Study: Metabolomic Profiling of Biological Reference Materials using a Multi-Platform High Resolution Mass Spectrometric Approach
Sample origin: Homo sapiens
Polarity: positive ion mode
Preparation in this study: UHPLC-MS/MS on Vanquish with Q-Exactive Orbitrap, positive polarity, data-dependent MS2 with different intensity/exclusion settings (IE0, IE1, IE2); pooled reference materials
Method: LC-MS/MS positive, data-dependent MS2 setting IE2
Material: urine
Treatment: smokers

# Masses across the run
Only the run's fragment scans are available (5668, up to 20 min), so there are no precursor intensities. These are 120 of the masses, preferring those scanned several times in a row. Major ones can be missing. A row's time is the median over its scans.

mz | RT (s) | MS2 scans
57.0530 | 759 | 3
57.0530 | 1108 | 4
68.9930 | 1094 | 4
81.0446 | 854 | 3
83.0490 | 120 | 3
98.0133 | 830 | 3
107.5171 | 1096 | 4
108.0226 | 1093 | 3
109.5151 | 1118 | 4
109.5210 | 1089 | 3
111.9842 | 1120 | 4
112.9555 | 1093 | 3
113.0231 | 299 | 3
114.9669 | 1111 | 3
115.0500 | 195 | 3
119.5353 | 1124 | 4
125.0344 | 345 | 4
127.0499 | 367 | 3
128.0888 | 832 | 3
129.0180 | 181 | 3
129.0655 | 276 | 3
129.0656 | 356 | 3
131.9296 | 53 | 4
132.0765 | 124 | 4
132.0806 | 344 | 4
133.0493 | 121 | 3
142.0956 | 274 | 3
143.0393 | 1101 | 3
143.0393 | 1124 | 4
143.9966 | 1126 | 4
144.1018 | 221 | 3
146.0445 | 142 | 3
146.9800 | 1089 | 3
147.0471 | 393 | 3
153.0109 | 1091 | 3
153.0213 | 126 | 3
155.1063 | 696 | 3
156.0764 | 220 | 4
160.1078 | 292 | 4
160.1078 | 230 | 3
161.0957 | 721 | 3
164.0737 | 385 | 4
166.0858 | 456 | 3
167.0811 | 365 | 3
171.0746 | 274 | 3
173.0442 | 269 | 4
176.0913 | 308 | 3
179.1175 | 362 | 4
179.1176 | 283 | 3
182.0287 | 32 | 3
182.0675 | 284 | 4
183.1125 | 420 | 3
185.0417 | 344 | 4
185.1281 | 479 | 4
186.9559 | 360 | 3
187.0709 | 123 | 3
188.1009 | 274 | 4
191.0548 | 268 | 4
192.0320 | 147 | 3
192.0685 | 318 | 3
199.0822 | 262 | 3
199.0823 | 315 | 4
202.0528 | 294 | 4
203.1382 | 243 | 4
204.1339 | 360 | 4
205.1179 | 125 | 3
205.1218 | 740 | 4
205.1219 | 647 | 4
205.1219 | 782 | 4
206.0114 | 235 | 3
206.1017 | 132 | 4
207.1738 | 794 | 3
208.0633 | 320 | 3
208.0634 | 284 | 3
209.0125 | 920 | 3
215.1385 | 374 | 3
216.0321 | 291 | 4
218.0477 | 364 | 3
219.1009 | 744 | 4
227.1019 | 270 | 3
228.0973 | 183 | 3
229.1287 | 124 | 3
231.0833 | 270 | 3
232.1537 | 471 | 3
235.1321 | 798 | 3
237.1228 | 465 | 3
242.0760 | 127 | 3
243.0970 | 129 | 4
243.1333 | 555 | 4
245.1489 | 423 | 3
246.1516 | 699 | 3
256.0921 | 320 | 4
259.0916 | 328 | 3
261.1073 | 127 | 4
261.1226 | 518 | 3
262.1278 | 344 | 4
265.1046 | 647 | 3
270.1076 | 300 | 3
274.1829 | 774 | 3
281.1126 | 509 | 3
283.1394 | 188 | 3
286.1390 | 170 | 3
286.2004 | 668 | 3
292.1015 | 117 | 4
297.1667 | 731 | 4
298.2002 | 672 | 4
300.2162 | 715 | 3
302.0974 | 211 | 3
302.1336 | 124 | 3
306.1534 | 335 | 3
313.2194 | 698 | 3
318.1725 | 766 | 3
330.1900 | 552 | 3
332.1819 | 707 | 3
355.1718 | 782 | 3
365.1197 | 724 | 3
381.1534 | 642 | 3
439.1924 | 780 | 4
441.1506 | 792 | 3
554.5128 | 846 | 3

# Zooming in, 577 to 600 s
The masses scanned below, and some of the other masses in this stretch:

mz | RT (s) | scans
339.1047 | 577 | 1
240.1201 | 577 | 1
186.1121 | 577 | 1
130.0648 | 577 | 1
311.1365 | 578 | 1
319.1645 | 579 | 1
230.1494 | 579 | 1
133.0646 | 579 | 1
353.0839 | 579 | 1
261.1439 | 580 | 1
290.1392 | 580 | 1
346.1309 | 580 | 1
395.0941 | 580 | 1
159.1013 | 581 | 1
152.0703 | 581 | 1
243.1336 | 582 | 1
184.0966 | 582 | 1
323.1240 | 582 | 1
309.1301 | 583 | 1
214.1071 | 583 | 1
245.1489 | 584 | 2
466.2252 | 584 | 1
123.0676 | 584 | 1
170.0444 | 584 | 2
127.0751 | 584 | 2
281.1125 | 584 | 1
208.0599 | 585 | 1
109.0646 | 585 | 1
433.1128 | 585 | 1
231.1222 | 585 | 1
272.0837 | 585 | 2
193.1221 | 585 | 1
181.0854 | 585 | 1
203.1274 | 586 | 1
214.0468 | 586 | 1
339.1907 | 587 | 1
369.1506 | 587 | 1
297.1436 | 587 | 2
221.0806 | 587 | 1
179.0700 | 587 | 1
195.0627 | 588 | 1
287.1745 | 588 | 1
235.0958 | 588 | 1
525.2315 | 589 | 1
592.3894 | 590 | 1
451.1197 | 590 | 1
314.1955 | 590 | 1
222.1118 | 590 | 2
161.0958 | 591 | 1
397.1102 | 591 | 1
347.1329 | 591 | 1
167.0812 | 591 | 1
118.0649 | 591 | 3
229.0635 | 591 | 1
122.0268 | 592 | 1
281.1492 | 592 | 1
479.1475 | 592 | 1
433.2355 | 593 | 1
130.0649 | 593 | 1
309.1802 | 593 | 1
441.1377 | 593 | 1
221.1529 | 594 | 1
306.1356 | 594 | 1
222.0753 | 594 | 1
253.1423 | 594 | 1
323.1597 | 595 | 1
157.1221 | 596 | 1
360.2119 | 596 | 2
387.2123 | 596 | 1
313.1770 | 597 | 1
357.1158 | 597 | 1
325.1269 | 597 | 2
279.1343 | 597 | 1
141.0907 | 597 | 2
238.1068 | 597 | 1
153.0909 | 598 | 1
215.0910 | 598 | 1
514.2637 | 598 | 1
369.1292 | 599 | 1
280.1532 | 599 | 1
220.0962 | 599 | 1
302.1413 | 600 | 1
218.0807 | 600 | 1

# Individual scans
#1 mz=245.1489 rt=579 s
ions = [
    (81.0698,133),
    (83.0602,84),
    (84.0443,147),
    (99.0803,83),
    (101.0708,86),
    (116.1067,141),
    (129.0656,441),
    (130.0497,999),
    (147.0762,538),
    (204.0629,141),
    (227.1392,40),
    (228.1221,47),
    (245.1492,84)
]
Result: C11H20N2O4, [M+H]+, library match (level 2). SMILES CCCCCC(=O)NC(CCC(N)=O)C(=O)O.
Fragment ions: m/z 83.0602 C4H7N2+ (C7H14O4 lost); m/z 84.0443 C4H6NO+ (C7H15NO3 lost); m/z 99.0803 C6H11O+ (*C(=O)CCCCC); m/z 101.0708 C4H9N2O+ (C7H12O3 lost); m/z 116.1067 C6H14NO+ (*NC(=O)CCCCC); m/z 129.0656 C5H9N2O2+ (C6H12O2 lost); m/z 130.0497 C5H8NO3+ (*C(CCC(N)=O)C(=O)O); m/z 147.0762 C5H11N2O3+ (*NC(CCC(N)=O)C(=O)O); m/z 227.1392 C11H19N2O3+ (H2O lost); m/z 228.1221 C11H18NO4+ (NH3 lost); m/z 245.1492 C11H21N2O4+ precursor

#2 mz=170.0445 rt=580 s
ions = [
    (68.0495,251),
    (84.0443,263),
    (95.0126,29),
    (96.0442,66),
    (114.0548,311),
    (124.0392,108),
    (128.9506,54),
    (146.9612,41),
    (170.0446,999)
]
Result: Composition C7H8NO4+; not identified further. Confidence 0.98.
Fragment ions: m/z 68.0495 C4H6N+ (C3H2O4 lost); m/z 84.0443 C4H6NO+ (C3H2O3 lost); m/z 95.0126 C5H3O2+ (C2H5NO2 lost); m/z 96.0442 C5H6NO+ (C2H2O3 lost); m/z 114.0548 C5H8NO2+ (C2O2 lost); m/z 124.0392 C6H6NO2+ (CH2O2 lost); m/z 170.0446 C7H8NO4+ precursor

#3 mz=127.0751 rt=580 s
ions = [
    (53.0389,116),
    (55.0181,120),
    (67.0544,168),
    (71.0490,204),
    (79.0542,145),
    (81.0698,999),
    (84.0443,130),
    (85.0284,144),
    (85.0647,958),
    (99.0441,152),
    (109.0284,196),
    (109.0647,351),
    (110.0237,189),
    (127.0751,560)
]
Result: Composition C7H11O2+; not identified further. Confidence 1.00.
Fragment ions: m/z 53.0389 C4H5+ (C3H6O2 lost); m/z 55.0181 C3H3O+ (C4H8O lost); m/z 67.0544 C5H7+ (C2H4O2 lost); m/z 71.0490 C4H7O+ (C3H4O lost); m/z 79.0542 C6H7+ (CH4O2 lost); m/z 81.0698 C6H9+ (CH2O2 lost); m/z 85.0284 C4H5O2+ (C3H6 lost); m/z 85.0647 C5H9O+ (C2H2O lost); m/z 99.0441 C5H7O2+ (C2H4 lost); m/z 109.0647 C7H9O+ (H2O lost); m/z 127.0751 C7H11O2+ precursor

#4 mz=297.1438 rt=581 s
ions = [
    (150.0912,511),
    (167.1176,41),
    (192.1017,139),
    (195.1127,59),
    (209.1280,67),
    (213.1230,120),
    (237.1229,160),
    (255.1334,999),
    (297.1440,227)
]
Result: C14H21N2O5+; most likely C14H20N2O5 as [M+H]+. No structure assigned. Confidence 0.96.
Fragment ions: m/z 150.0912 C9H12NO+ (C5H9NO4 lost); m/z 167.1176 C9H15N2O+ (C5H6O4 lost); m/z 192.1017 C11H14NO2+ (C3H7NO3 lost); m/z 195.1127 C10H15N2O2+ (C4H6O3 lost); m/z 209.1280 C11H17N2O2+ (C3H4O3 lost); m/z 213.1230 C10H17N2O3+ (C4H4O2 lost); m/z 237.1229 C12H17N2O3+ (C2H4O2 lost); m/z 255.1334 C12H19N2O4+ (C2H2O lost); m/z 297.1440 C14H21N2O5+ precursor

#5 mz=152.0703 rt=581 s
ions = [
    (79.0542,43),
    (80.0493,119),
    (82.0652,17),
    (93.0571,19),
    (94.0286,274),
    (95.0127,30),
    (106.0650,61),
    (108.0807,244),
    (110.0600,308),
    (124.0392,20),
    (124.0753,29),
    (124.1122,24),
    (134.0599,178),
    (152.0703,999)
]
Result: Composition C8H10NO2+; not identified further. Confidence 0.99.
Fragment ions: m/z 79.0542 C6H7+ (C2H3NO2 lost); m/z 80.0493 C5H6N+ (C3H4O2 lost); m/z 82.0652 C5H8N+ (C3H2O2 lost); m/z 94.0286 C5H4NO+ (C3H6O lost); m/z 95.0127 C5H3O2+ (C3H7N lost); m/z 106.0650 C7H8N+ (CH2O2 lost); m/z 108.0807 C7H10N+ (CO2 lost); m/z 110.0600 C6H8NO+ (C2H2O lost); m/z 124.0392 C6H6NO2+ (C2H4 lost); m/z 124.0753 C7H10NO+ (CO lost); m/z 134.0599 C8H8NO+ (H2O lost); m/z 152.0703 C8H10NO2+ precursor

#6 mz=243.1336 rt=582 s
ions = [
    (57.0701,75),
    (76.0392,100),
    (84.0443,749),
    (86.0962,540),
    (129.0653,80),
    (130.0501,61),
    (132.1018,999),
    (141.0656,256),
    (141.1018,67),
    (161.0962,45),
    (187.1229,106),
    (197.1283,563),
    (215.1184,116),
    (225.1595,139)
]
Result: Composition C11H19N2O4+; not identified further. Confidence 1.00. Class: Carboxylic acids and derivatives.
Fragment ions: m/z 57.0701 C4H9+ (C7H10N2O4 lost); m/z 76.0392 C2H6NO2+ (C9H13NO2 lost); m/z 84.0443 C4H6NO+ (C7H13NO3 lost); m/z 86.0962 C5H12N+ (C6H7NO4 lost); m/z 129.0653 C5H9N2O2+ (C6H10O2 lost); m/z 130.0501 C5H8NO3+ (C6H11NO lost); m/z 132.1018 C6H14NO2+ (C5H5NO2 lost); m/z 141.0656 C6H9N2O2+ (C5H10O2 lost); m/z 141.1018 C7H13N2O+ (C4H6O3 lost); m/z 197.1283 C10H17N2O2+ (CH2O2 lost)

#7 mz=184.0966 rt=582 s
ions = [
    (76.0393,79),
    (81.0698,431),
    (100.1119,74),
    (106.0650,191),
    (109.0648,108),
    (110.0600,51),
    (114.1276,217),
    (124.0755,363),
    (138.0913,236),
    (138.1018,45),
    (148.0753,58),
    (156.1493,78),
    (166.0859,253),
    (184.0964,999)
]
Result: C9H14NO3+; most likely C9H13NO3 as [M+H]+. No structure assigned. A better scan would help confirm this. Confidence 0.85.
Candidates for C9H13NO3 [M+H]+, with the chance of each: CC1(C)OC(=O)C2C(=O)NCCC21: 6%; O=C(O)CC12CCCN1C(=O)CC2 (in silico): 4%; not listed: 90%
Fragment ions: m/z 76.0393 C2H6NO2+ (C7H8O lost); m/z 81.0698 C6H9+ (C3H5NO3 lost); m/z 100.1119 C6H14N+ (C3O3 lost); m/z 106.0650 C7H8N+ (C2H6O3 lost); m/z 109.0648 C7H9O+ (C2H5NO2 lost); m/z 110.0600 C6H8NO+ (C3H6O2 lost); m/z 124.0755 C7H10NO+ (C2H4O2 lost); m/z 138.0913 C8H12NO+ (CH2O2 lost); m/z 148.0753 C9H10NO+ (2 H2O lost); m/z 166.0859 C9H12NO2+ (H2O lost); m/z 184.0964 C9H14NO3+ precursor

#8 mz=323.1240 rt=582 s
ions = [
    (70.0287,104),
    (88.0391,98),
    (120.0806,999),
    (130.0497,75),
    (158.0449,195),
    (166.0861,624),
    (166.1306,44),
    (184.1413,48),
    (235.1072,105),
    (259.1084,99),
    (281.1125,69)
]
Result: C15H19N2O6+; most likely C15H18N2O6 as [M+H]+. No structure assigned. Confidence 0.97.
Candidates for C15H18N2O6 [M+H]+, with the chance of each: CC(=O)NC(CC(=O)O)C(=O)NC(Cc1ccccc1)C(=O)O (in silico): 21%; not listed: 79%
Fragment ions: m/z 70.0287 C3H4NO+; m/z 88.0391 C3H6NO2+; m/z 120.0806 C8H10N+; m/z 130.0497 C5H8NO3+ (C10H11NO3 lost); m/z 158.0449 C6H8NO4+ (C9H11NO2 lost); m/z 166.0861 C9H12NO2+ (C6H7NO4 lost); m/z 235.1072 C12H15N2O3+ (C3H4O3 lost); m/z 281.1125 C13H17N2O5+ (C2H2O lost)

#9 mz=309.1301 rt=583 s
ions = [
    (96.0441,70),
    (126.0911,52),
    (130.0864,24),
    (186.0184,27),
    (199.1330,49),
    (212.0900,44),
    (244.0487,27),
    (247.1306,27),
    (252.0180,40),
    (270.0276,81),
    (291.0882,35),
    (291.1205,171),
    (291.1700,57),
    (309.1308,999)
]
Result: Ion formula probably C14H22NaO6+. This ion alone may not settle the call.

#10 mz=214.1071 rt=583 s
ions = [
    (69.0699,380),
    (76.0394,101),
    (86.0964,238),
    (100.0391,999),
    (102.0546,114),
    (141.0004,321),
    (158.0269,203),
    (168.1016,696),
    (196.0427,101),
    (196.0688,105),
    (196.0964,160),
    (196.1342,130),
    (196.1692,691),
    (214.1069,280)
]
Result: Composition C10H16NO4+; not identified further. Confidence 0.98.
Fragment ions: m/z 69.0699 C5H9+ (C5H7NO4 lost); m/z 76.0394 C2H6NO2+ (C8H10O2 lost); m/z 86.0964 C5H12N+ (C5H4O4 lost); m/z 100.0391 C4H6NO2+ (C6H10O2 lost); m/z 102.0546 C4H8NO2+ (C6H8O2 lost); m/z 168.1016 C9H14NO2+ (CH2O2 lost); m/z 196.0964 C10H14NO3+ (H2O lost); m/z 214.1069 C10H16NO4+ precursor

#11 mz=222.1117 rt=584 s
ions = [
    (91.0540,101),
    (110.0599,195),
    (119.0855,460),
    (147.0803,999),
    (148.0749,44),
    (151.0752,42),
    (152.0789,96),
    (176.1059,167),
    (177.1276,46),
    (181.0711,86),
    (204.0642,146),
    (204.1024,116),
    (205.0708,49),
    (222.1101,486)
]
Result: C12H16NO3+; most likely C12H15NO3 as [M+H]+. No structure assigned. Confidence 0.93.
Fragment ions: m/z 91.0540 C7H7+ (C5H9NO3 lost); m/z 110.0599 C6H8NO+ (C6H8O2 lost); m/z 119.0855 C9H11+ (C3H5NO3 lost); m/z 147.0803 C10H11O+ (C2H5NO2 lost); m/z 148.0749 C9H10NO+ (C3H6O2 lost); m/z 151.0752 C9H11O2+ (C3H5NO lost); m/z 176.1059 C11H14NO+ (CH2O2 lost); m/z 204.1024 C12H14NO2+ (H2O lost); m/z 222.1101 C12H16NO3+ precursor

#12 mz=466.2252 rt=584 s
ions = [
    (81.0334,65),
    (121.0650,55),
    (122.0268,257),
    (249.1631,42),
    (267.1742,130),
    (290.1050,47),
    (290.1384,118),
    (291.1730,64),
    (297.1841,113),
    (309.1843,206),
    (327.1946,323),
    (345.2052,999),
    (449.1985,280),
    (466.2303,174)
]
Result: C24H36NO6S+; most likely C24H35NO6S as [M+H]+. No structure assigned. Confidence 0.89.
Fragment ions: m/z 81.0334 C5H5O+; m/z 121.0650 C8H9O+; m/z 122.0268 C3H8NO2S+; m/z 249.1631 C19H21+; m/z 267.1742 C19H23O+ (C5H13NO5S lost); m/z 290.1050 C12H20NO5S+ (C12H16O lost); m/z 290.1384 C16H20NO4+ (C8H16O2S lost); m/z 291.1730 C21H23O+; m/z 297.1841 C20H25O2+ (C4H11NO4S lost); m/z 309.1843 C21H25O2+; m/z 327.1946 C21H27O3+ (C3H9NO3S lost); m/z 345.2052 C21H29O4+ (C3H7NO2S lost); m/z 449.1985 C24H33O6S+ (NH3 lost); m/z 466.2303 C24H36NO6S+ precursor

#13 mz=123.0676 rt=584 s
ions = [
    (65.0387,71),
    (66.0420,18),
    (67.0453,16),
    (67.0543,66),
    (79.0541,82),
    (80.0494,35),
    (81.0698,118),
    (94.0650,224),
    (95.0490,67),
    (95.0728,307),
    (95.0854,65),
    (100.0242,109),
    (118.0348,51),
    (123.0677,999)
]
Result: Losses from the precursor: CO to 95.0728. Small ions: 95.0490 C6H7O+, 94.0650 C6H8N+, 81.0698 C6H9+, 80.0494 C5H6N+, 79.0541 C6H7+, 67.0543 C5H7+, 65.0387 C5H5+.

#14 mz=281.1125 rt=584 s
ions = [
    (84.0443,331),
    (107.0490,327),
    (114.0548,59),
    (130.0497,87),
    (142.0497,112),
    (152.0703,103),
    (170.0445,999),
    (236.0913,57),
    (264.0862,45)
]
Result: C13H17N2O5+; most likely C13H16N2O5 as [M+H]+. No structure assigned. Confidence 0.96.
Candidates for C13H16N2O5 [M+H]+, with the chance of each: 5-amino-5-oxo-2-[(2-phenoxyacetyl)amino]pentanoic acid, NC(=O)CCC(NC(=O)COc1ccccc1)C(=O)O (in silico): 22%; not listed: 78%
Fragment ions: m/z 84.0443 C4H6NO+ (C9H11NO4 lost); m/z 107.0490 C7H7O+ (C6H10N2O4 lost); m/z 114.0548 C5H8NO2+ (C8H9NO3 lost); m/z 130.0497 C5H8NO3+ (C8H9NO2 lost); m/z 142.0497 C6H8NO3+ (C7H9NO2 lost); m/z 152.0703 C8H10NO2+ (C5H7NO3 lost); m/z 170.0445 C7H8NO4+ (C6H9NO lost); m/z 236.0913 C12H14NO4+ (CH3NO lost); m/z 264.0862 C13H14NO5+ (NH3 lost)

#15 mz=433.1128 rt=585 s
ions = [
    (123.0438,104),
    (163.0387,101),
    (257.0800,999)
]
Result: Composition C21H21O10+; not identified further. Confidence 1.00. Class: Isoflavonoids.
Fragment ions: m/z 123.0438 C7H7O2+; m/z 163.0387 C9H7O3+; m/z 257.0800 C15H13O4+ (C6H8O6 lost)

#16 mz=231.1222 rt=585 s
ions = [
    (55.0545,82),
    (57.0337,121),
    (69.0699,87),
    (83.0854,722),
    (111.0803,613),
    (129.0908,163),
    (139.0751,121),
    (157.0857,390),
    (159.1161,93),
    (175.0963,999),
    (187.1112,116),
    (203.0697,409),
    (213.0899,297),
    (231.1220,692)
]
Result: Composition C11H19O5+; not identified further. Confidence 0.99.
Candidates for C11H18O5 [M+H]+, with the chance of each: 8-(oxiran-2-ylmethoxy)-8-oxooctanoic acid, O=C(O)CCCCCCC(=O)OCC1CO1: 26%; not listed: 74%
Fragment ions: m/z 55.0545 C4H7+ (C7H12O5 lost); m/z 57.0337 C3H5O+ (C8H14O4 lost); m/z 69.0699 C5H9+ (C6H10O5 lost); m/z 83.0854 C6H11+ (C5H8O5 lost); m/z 111.0803 C7H11O+ (C4H8O4 lost); m/z 129.0908 C7H13O2+ (C4H6O3 lost); m/z 139.0751 C8H11O2+ (C3H8O3 lost); m/z 157.0857 C8H13O3+ (C3H6O2 lost); m/z 175.0963 C8H15O4+ (C3H4O lost); m/z 231.1220 C11H19O5+ precursor

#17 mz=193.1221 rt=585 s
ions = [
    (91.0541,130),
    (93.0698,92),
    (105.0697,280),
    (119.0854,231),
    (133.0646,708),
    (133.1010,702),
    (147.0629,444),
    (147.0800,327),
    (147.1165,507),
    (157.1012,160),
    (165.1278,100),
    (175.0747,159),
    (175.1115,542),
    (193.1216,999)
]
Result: Composition C12H17O2+; not identified further. Confidence 1.00.
Fragment ions: m/z 91.0541 C7H7+ (C5H10O2 lost); m/z 93.0698 C7H9+ (C5H8O2 lost); m/z 105.0697 C8H9+ (C4H8O2 lost); m/z 119.0854 C9H11+ (C3H6O2 lost); m/z 133.0646 C9H9O+ (C3H8O lost); m/z 133.1010 C10H13+ (C2H4O2 lost); m/z 147.0800 C10H11O+ (C2H6O lost); m/z 147.1165 C11H15+ (CH2O2 lost); m/z 157.1012 C12H13+ (2 H2O lost); m/z 165.1278 C11H17O+ (CO lost); m/z 175.1115 C12H15O+ (H2O lost); m/z 193.1216 C12H17O2+ precursor

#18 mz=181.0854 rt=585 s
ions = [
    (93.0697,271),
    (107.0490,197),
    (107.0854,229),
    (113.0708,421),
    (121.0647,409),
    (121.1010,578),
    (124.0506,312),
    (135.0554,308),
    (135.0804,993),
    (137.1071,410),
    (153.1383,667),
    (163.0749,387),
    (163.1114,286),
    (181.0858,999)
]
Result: Composition C10H13O3+; not identified further. Confidence 1.00.
Fragment ions: m/z 93.0697 C7H9+ (C3H4O3 lost); m/z 107.0490 C7H7O+ (C3H6O2 lost); m/z 107.0854 C8H11+ (C2H2O3 lost); m/z 121.0647 C8H9O+ (C2H4O2 lost); m/z 135.0804 C9H11O+ (CH2O2 lost); m/z 163.0749 C10H11O2+ (H2O lost); m/z 181.0858 C10H13O3+ precursor

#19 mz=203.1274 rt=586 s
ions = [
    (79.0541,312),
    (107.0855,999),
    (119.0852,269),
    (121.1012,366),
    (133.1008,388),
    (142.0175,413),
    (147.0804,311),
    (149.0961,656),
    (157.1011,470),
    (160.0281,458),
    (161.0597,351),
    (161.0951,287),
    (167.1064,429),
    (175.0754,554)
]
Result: Composition C10H19O4+; not identified further.

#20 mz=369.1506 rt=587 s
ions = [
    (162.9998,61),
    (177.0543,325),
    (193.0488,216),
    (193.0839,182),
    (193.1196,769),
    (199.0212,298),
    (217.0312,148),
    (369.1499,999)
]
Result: C16H26NaO8+; most likely C16H26O8 as [M+Na]+. No structure assigned. Confidence 0.86.
Fragment ions: m/z 162.9998 C6H4NaO4+; m/z 177.0543 C10H9O3+; m/z 193.0488 C10H9O4+; m/z 193.0839 C9H14NaO3+ (C7H12O5 lost); m/z 193.1196 C10H18NaO2+ (C6H8O6 lost); m/z 199.0212 C6H8NaO6+ (C10H18O2 lost); m/z 217.0312 C6H10NaO7+ (C10H16O lost); m/z 369.1499 C16H26NaO8+ precursor

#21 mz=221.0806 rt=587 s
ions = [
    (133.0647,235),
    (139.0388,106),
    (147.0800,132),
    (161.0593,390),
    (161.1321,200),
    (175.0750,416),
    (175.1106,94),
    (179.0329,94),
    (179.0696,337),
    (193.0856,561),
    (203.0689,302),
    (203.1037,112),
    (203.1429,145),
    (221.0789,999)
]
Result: Losses from the precursor: CO to 193.0856, C2H2O to 179.0696, CH2O2 to 175.0750, C2H4O2 to 161.0593. Ranked ion formulas (unconfirmed): C12H13O4+, score 0.95. Top candidate: [M+H]+ of C12H12O4. Under C12H13O4+: peaks explained: 193.0856 C11H13O3+, 179.0696 C10H11O3+, 179.0329 C9H7O4+, 175.0750 C11H11O2+, 161.0593 C10H9O2+, 147.0800 C10H11O+, 139.0388 C7H7O3+, 133.0647 C9H9O+.

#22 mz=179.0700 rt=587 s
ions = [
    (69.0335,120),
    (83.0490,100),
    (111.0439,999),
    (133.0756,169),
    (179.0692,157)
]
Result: Composition C10H11O3+; not identified further. Confidence 0.99.
Fragment ions: m/z 69.0335 C4H5O+ (C6H6O2 lost); m/z 83.0490 C5H7O+ (C5H4O2 lost); m/z 111.0439 C6H7O2+ (C4H4O lost); m/z 179.0692 C10H11O3+ precursor

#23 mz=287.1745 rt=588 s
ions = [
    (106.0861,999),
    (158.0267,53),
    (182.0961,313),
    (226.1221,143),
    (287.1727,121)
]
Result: C17H23N2O2+; most likely C17H22N2O2 as [M+H]+. No structure assigned. Confidence 0.72.
Candidates for C17H22N2O2 [M+H]+, with the chance of each: CC(OCC[N+](C)(C)[O-])(c1ccccc1)c1ccccn1: 48%; not listed: 52%
Fragment ions: m/z 106.0861 C4H12NO2+ (C13H11N lost); m/z 182.0961 C13H12N+ (C4H11NO2 lost); m/z 226.1221 C15H16NO+ (C2H7NO lost); m/z 287.1727 C17H23N2O2+ precursor

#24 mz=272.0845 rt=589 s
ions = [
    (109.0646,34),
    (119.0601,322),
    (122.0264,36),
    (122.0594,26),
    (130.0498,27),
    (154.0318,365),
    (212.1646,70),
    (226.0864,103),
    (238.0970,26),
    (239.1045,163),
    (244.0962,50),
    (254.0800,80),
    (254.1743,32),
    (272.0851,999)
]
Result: Tentatively Cc1c(CSc2nc3ccccc3[nH]2)[nH]ccc1=O (C14H13N3OS, [M+H]+). Confidence 0.67. Class: Benzimidazoles.
Candidates for C14H13N3OS [M+H]+, with the chance of each: Cc1c(CSc2nc3ccccc3[nH]2)[nH]ccc1=O: 67%; not listed: 33%
Fragment ions: m/z 109.0646 C7H9O+ (C7H5N3S lost); m/z 119.0601 C7H7N2+ (C7H7NOS lost); m/z 122.0594 C7H8NO+ (C7H6N2S lost); m/z 154.0318 C7H8NOS+ (C7H6N2 lost); m/z 238.0970 C14H12N3O+ (H2S lost); m/z 239.1045 C14H13N3O+•; m/z 272.0851 C14H14N3OS+ precursor

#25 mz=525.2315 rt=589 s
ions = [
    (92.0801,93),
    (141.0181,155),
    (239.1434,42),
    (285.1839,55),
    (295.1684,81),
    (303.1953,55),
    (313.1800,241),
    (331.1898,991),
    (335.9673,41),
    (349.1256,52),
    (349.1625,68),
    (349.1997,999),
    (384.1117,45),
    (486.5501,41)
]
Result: C26H37O11+; most likely C26H36O11 as [M+H]+. No structure assigned. Confidence 0.78.
Fragment ions: m/z 141.0181 C6H5O4+; m/z 239.1434 C17H19O+; m/z 285.1839 C19H25O2+; m/z 295.1684 C20H23O2+; m/z 303.1953 C19H27O3+; m/z 313.1800 C20H25O3+; m/z 331.1898 C20H27O4+ (C6H10O7 lost); m/z 349.1997 C20H29O5+ (C6H8O6 lost)

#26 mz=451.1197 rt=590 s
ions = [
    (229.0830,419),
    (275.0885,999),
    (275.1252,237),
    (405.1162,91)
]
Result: C19H24NaO11+; most likely C19H24O11 as [M+Na]+. No structure assigned. Confidence 0.72.
Candidates for C19H24O11 [M+Na]+, with the chance of each: CC(C)=CCc1c(OC2OC(C(=O)O)C(O)C(O)C2O)cc(O)c(CC(=O)O)c1O: 5%; CC(C)=CCc1c(O)cc(OC2OC(C(=O)O)C(O)C(O)C2O)c(CC(=O)O)c1O: 5%; not listed: 90%
Fragment ions: m/z 229.0830 C12H14NaO3+; m/z 275.0885 C13H16NaO5+ (C6H8O6 lost); m/z 275.1252 C14H20NaO4+ (C5H4O7 lost); m/z 405.1162 C18H22NaO9+ (CH2O2 lost)

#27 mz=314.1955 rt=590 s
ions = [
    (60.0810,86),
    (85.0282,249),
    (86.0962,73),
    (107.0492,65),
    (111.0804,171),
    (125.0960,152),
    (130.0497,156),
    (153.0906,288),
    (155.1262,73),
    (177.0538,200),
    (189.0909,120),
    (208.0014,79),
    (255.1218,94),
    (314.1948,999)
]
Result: CAR 9:2;O, C16H27NO5, [M+H]+; acylcarnitine by its class-specific fragments. The places of the oxygens and of any double bond are not determined.
Fragment ions: m/z 60.0810 C3H10N+; m/z 85.0282 C4H5O2+; m/z 86.0962 C5H12N+; m/z 107.0492 C7H7O+; m/z 111.0804 C7H11O+; m/z 125.0960 C8H13O+ (C8H15NO4 lost); m/z 130.0497 C5H8NO3+ (C11H20O2 lost); m/z 153.0906 C9H13O2+ (C7H15NO3 lost); m/z 255.1218 C13H19O5+ (C3H9N lost); m/z 314.1948 C16H28NO5+ precursor

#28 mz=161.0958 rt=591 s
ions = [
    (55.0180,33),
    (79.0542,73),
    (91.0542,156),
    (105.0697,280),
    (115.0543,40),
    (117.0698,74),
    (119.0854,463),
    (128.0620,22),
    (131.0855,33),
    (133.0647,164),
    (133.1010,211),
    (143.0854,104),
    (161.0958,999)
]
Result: Composition C11H13O+; not identified further. Confidence 0.99.
Fragment ions: m/z 55.0180 C3H3O+ (C8H10 lost); m/z 79.0542 C6H7+ (C5H6O lost); m/z 91.0542 C7H7+ (C4H6O lost); m/z 105.0697 C8H9+ (C3H4O lost); m/z 115.0543 C9H7+ (C2H6O lost); m/z 117.0698 C9H9+ (C2H4O lost); m/z 119.0854 C9H11+ (C2H2O lost); m/z 131.0855 C10H11+ (CH2O lost); m/z 133.0647 C9H9O+ (C2H4 lost); m/z 133.1010 C10H13+ (CO lost); m/z 143.0854 C11H11+ (H2O lost); m/z 161.0958 C11H13O+ precursor

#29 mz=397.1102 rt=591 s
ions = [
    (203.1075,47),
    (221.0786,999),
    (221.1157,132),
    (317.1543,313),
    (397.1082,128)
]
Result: Losses from the precursor: SO3 to 317.1543, C6H8O6 to 221.0786.

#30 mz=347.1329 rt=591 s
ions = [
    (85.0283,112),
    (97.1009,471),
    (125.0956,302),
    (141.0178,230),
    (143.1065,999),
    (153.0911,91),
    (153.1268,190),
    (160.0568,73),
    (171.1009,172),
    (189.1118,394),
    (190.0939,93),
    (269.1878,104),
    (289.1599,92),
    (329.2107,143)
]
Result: Composition C15H23O9+; not identified further. Confidence 0.97.
Candidates for C15H22O9 [M+H]+, with the chance of each: O=C(O)CCCCCCCC(=O)OCC(O)C1OC(=O)C(O)=C1O: 18%; not listed: 82%
Fragment ions: m/z 85.0283 C4H5O2+; m/z 97.1009 C7H13+; m/z 125.0956 C8H13O+; m/z 141.0178 C6H5O4+; m/z 143.1065 C8H15O2+; m/z 153.0911 C9H13O2+ (C6H10O7 lost); m/z 153.1268 C10H17O+ (C5H6O8 lost); m/z 171.1009 C9H15O3+ (C6H8O6 lost); m/z 189.1118 C9H17O4+ (C6H6O5 lost)

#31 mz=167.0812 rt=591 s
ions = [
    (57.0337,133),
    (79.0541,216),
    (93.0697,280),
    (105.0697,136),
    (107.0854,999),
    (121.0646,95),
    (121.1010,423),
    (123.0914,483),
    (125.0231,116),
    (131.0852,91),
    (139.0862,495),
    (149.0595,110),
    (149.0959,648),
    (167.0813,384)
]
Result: Composition C8H11N2O2+; not identified further.

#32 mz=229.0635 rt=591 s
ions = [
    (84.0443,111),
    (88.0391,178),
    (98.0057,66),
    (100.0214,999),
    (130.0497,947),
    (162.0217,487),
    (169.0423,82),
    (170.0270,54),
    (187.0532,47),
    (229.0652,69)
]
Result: C9H13N2O3S+; most likely C9H12N2O3S as [M+H]+. No structure assigned. Confidence 0.93.
Candidates for C9H12N2O3S [M+H]+, with the chance of each: CC(=O)NC(CSc1ccc[nH]1)C(=O)O (in silico): 19%; not listed: 81%
Fragment ions: m/z 84.0443 C4H6NO+ (C5H7NO2S lost); m/z 88.0391 C3H6NO2+ (C6H7NOS lost); m/z 98.0057 C4H4NS+ (C5H9NO3 lost); m/z 100.0214 C4H6NS+ (C5H7NO3 lost); m/z 130.0497 C5H8NO3+ (C4H5NS lost); m/z 162.0217 C5H8NO3S+ (C4H5N lost); m/z 169.0423 C7H9N2OS+ (C2H4O2 lost); m/z 170.0270 C7H8NO2S+ (C2H5NO lost); m/z 187.0532 C7H11N2O2S+ (C2H2O lost); m/z 229.0652 C9H13N2O3S+ precursor

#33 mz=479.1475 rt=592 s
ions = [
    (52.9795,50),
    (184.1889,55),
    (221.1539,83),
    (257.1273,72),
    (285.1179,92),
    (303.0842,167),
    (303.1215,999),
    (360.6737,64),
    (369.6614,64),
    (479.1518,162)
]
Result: Ranked ion formulas (unconfirmed): C22H27N2O8S+, score 0.51. Top candidate: [M+H]+ of C22H26N2O8S. Under C22H27N2O8S+: peaks explained: 257.1273 C15H17N2O2+, 221.1539 C14H21O2+.

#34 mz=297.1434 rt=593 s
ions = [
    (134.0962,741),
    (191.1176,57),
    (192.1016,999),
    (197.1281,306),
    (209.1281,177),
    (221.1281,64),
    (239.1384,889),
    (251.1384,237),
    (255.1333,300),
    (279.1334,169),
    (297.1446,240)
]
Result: C14H21N2O5+; most likely C14H20N2O5 as [M+H]+. No structure assigned. Confidence 0.99. Class: Carboxylic acids and derivatives.
Candidates for C14H20N2O5 [M+H]+, with the chance of each: CC(=O)NC(CCCCn1cccc1C(=O)CO)C(=O)O (in silico): 11%; CC(=O)NC(CCCCn1c(C=O)ccc1CO)C(=O)O (in silico): 3%; not listed: 86%
Fragment ions: m/z 134.0962 C9H12N+ (C5H9NO5 lost); m/z 191.1176 C11H15N2O+ (C3H6O4 lost); m/z 192.1016 C11H14NO2+ (C3H7NO3 lost); m/z 197.1281 C10H17N2O2+ (C4H4O3 lost); m/z 209.1281 C11H17N2O2+ (C3H4O3 lost); m/z 221.1281 C12H17N2O2+ (C2H4O3 lost); m/z 239.1384 C12H19N2O3+ (C2H2O2 lost); m/z 251.1384 C13H19N2O3+ (CH2O2 lost); m/z 255.1333 C12H19N2O4+ (C2H2O lost); m/z 279.1334 C14H19N2O4+ (H2O lost); m/z 297.1446 C14H21N2O5+ precursor

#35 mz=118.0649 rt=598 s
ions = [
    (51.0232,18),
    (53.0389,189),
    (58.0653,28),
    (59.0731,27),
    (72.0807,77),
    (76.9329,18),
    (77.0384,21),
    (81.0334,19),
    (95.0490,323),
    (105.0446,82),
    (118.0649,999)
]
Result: Composition C8H8N+; not identified further.

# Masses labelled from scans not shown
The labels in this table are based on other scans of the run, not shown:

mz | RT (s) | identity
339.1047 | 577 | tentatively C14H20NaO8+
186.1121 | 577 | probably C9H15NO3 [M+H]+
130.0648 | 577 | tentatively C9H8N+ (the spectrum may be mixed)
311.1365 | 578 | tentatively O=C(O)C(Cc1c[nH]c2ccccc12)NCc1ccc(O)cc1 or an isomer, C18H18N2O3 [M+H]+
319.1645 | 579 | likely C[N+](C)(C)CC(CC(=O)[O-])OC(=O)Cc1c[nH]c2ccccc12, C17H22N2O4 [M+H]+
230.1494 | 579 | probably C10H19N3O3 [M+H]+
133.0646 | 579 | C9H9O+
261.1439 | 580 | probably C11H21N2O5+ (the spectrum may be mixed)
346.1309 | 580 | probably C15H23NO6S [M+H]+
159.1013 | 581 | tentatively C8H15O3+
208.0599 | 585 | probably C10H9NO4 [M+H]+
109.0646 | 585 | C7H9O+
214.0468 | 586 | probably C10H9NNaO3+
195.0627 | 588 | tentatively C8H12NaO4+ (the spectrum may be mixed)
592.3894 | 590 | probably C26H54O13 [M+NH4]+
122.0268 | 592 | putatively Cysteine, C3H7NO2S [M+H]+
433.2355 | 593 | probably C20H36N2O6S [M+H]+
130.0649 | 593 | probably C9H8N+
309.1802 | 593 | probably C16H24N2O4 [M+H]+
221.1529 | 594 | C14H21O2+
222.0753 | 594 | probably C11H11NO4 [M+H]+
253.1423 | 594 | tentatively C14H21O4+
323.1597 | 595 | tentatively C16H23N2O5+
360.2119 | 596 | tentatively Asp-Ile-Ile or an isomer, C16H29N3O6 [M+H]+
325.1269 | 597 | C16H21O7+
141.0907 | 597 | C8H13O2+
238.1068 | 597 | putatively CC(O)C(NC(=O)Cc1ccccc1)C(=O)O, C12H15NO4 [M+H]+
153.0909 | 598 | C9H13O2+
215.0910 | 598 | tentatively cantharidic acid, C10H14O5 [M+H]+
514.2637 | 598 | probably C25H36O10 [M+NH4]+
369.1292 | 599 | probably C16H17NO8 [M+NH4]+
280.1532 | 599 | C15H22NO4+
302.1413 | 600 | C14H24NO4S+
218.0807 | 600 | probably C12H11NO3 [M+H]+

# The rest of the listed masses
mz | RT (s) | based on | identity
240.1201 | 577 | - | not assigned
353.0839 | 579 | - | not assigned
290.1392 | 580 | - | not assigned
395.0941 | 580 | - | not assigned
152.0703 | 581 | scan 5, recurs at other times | C8H10NO2+ (perhaps background, or a peak's tail)
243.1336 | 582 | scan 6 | C11H19N2O4+
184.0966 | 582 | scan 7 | probably C9H13NO3 [M+H]+
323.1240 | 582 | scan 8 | probably C15H18N2O6 [M+H]+
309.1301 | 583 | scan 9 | tentatively C14H22NaO6+
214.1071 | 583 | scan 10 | C10H16NO4+
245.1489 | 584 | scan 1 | putatively CCCCCC(=O)NC(CCC(N)=O)C(=O)O, C11H20N2O4 [M+H]+
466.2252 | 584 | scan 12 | probably C24H35NO6S [M+H]+
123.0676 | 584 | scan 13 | not assigned
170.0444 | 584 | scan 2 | C7H8NO4+
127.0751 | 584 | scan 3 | C7H11O2+
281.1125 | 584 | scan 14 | probably C13H16N2O5 [M+H]+
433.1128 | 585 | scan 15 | C21H21O10+
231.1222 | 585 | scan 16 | C11H19O5+
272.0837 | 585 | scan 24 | tentatively Cc1c(CSc2nc3ccccc3[nH]2)[nH]ccc1=O, C14H13N3OS [M+H]+
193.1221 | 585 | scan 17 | C12H17O2+
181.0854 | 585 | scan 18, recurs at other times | C10H13O3+ (perhaps background, or a peak's tail)
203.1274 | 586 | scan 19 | probably C10H19O4+
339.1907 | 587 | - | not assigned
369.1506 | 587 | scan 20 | probably C16H26O8 [M+Na]+
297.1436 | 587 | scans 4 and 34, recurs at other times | probably C14H20N2O5 [M+H]+ (perhaps background, or a peak's tail)
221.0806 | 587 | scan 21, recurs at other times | not assigned (perhaps background, or a peak's tail)
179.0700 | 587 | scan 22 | C10H11O3+
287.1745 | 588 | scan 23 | probably C17H22N2O2 [M+H]+
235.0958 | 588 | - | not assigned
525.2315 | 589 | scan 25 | probably C26H36O11 [M+H]+
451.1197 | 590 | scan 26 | probably C19H24O11 [M+Na]+
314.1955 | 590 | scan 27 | CAR 9:2;O, C16H27NO5 [M+H]+
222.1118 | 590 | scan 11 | probably C12H15NO3 [M+H]+
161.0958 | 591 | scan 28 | C11H13O+
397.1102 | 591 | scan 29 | not assigned
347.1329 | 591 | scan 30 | C15H23O9+
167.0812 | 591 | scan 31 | probably C8H11N2O2+
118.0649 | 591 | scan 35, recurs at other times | probably C8H8N+ (perhaps background, or a peak's tail)
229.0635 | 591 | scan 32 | probably C9H12N2O3S [M+H]+
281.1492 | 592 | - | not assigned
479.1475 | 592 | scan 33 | not assigned
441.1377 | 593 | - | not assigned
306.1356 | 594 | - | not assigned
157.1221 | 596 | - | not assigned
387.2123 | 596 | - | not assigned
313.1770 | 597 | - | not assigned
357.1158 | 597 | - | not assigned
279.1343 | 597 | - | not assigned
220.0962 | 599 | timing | probably [M+H-H2O]+ of the molecule that gives 238.1068 (putatively CC(O)C(NC(=O)Cc1ccccc1)C(=O)O)

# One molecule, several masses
- At 597 s, 2 masses probably come from one molecule, putatively CC(O)C(NC(=O)Cc1ccccc1)C(=O)O (C12H15NO4): 238.1068 [M+H]+ and 220.0962 [M+H-H2O]+.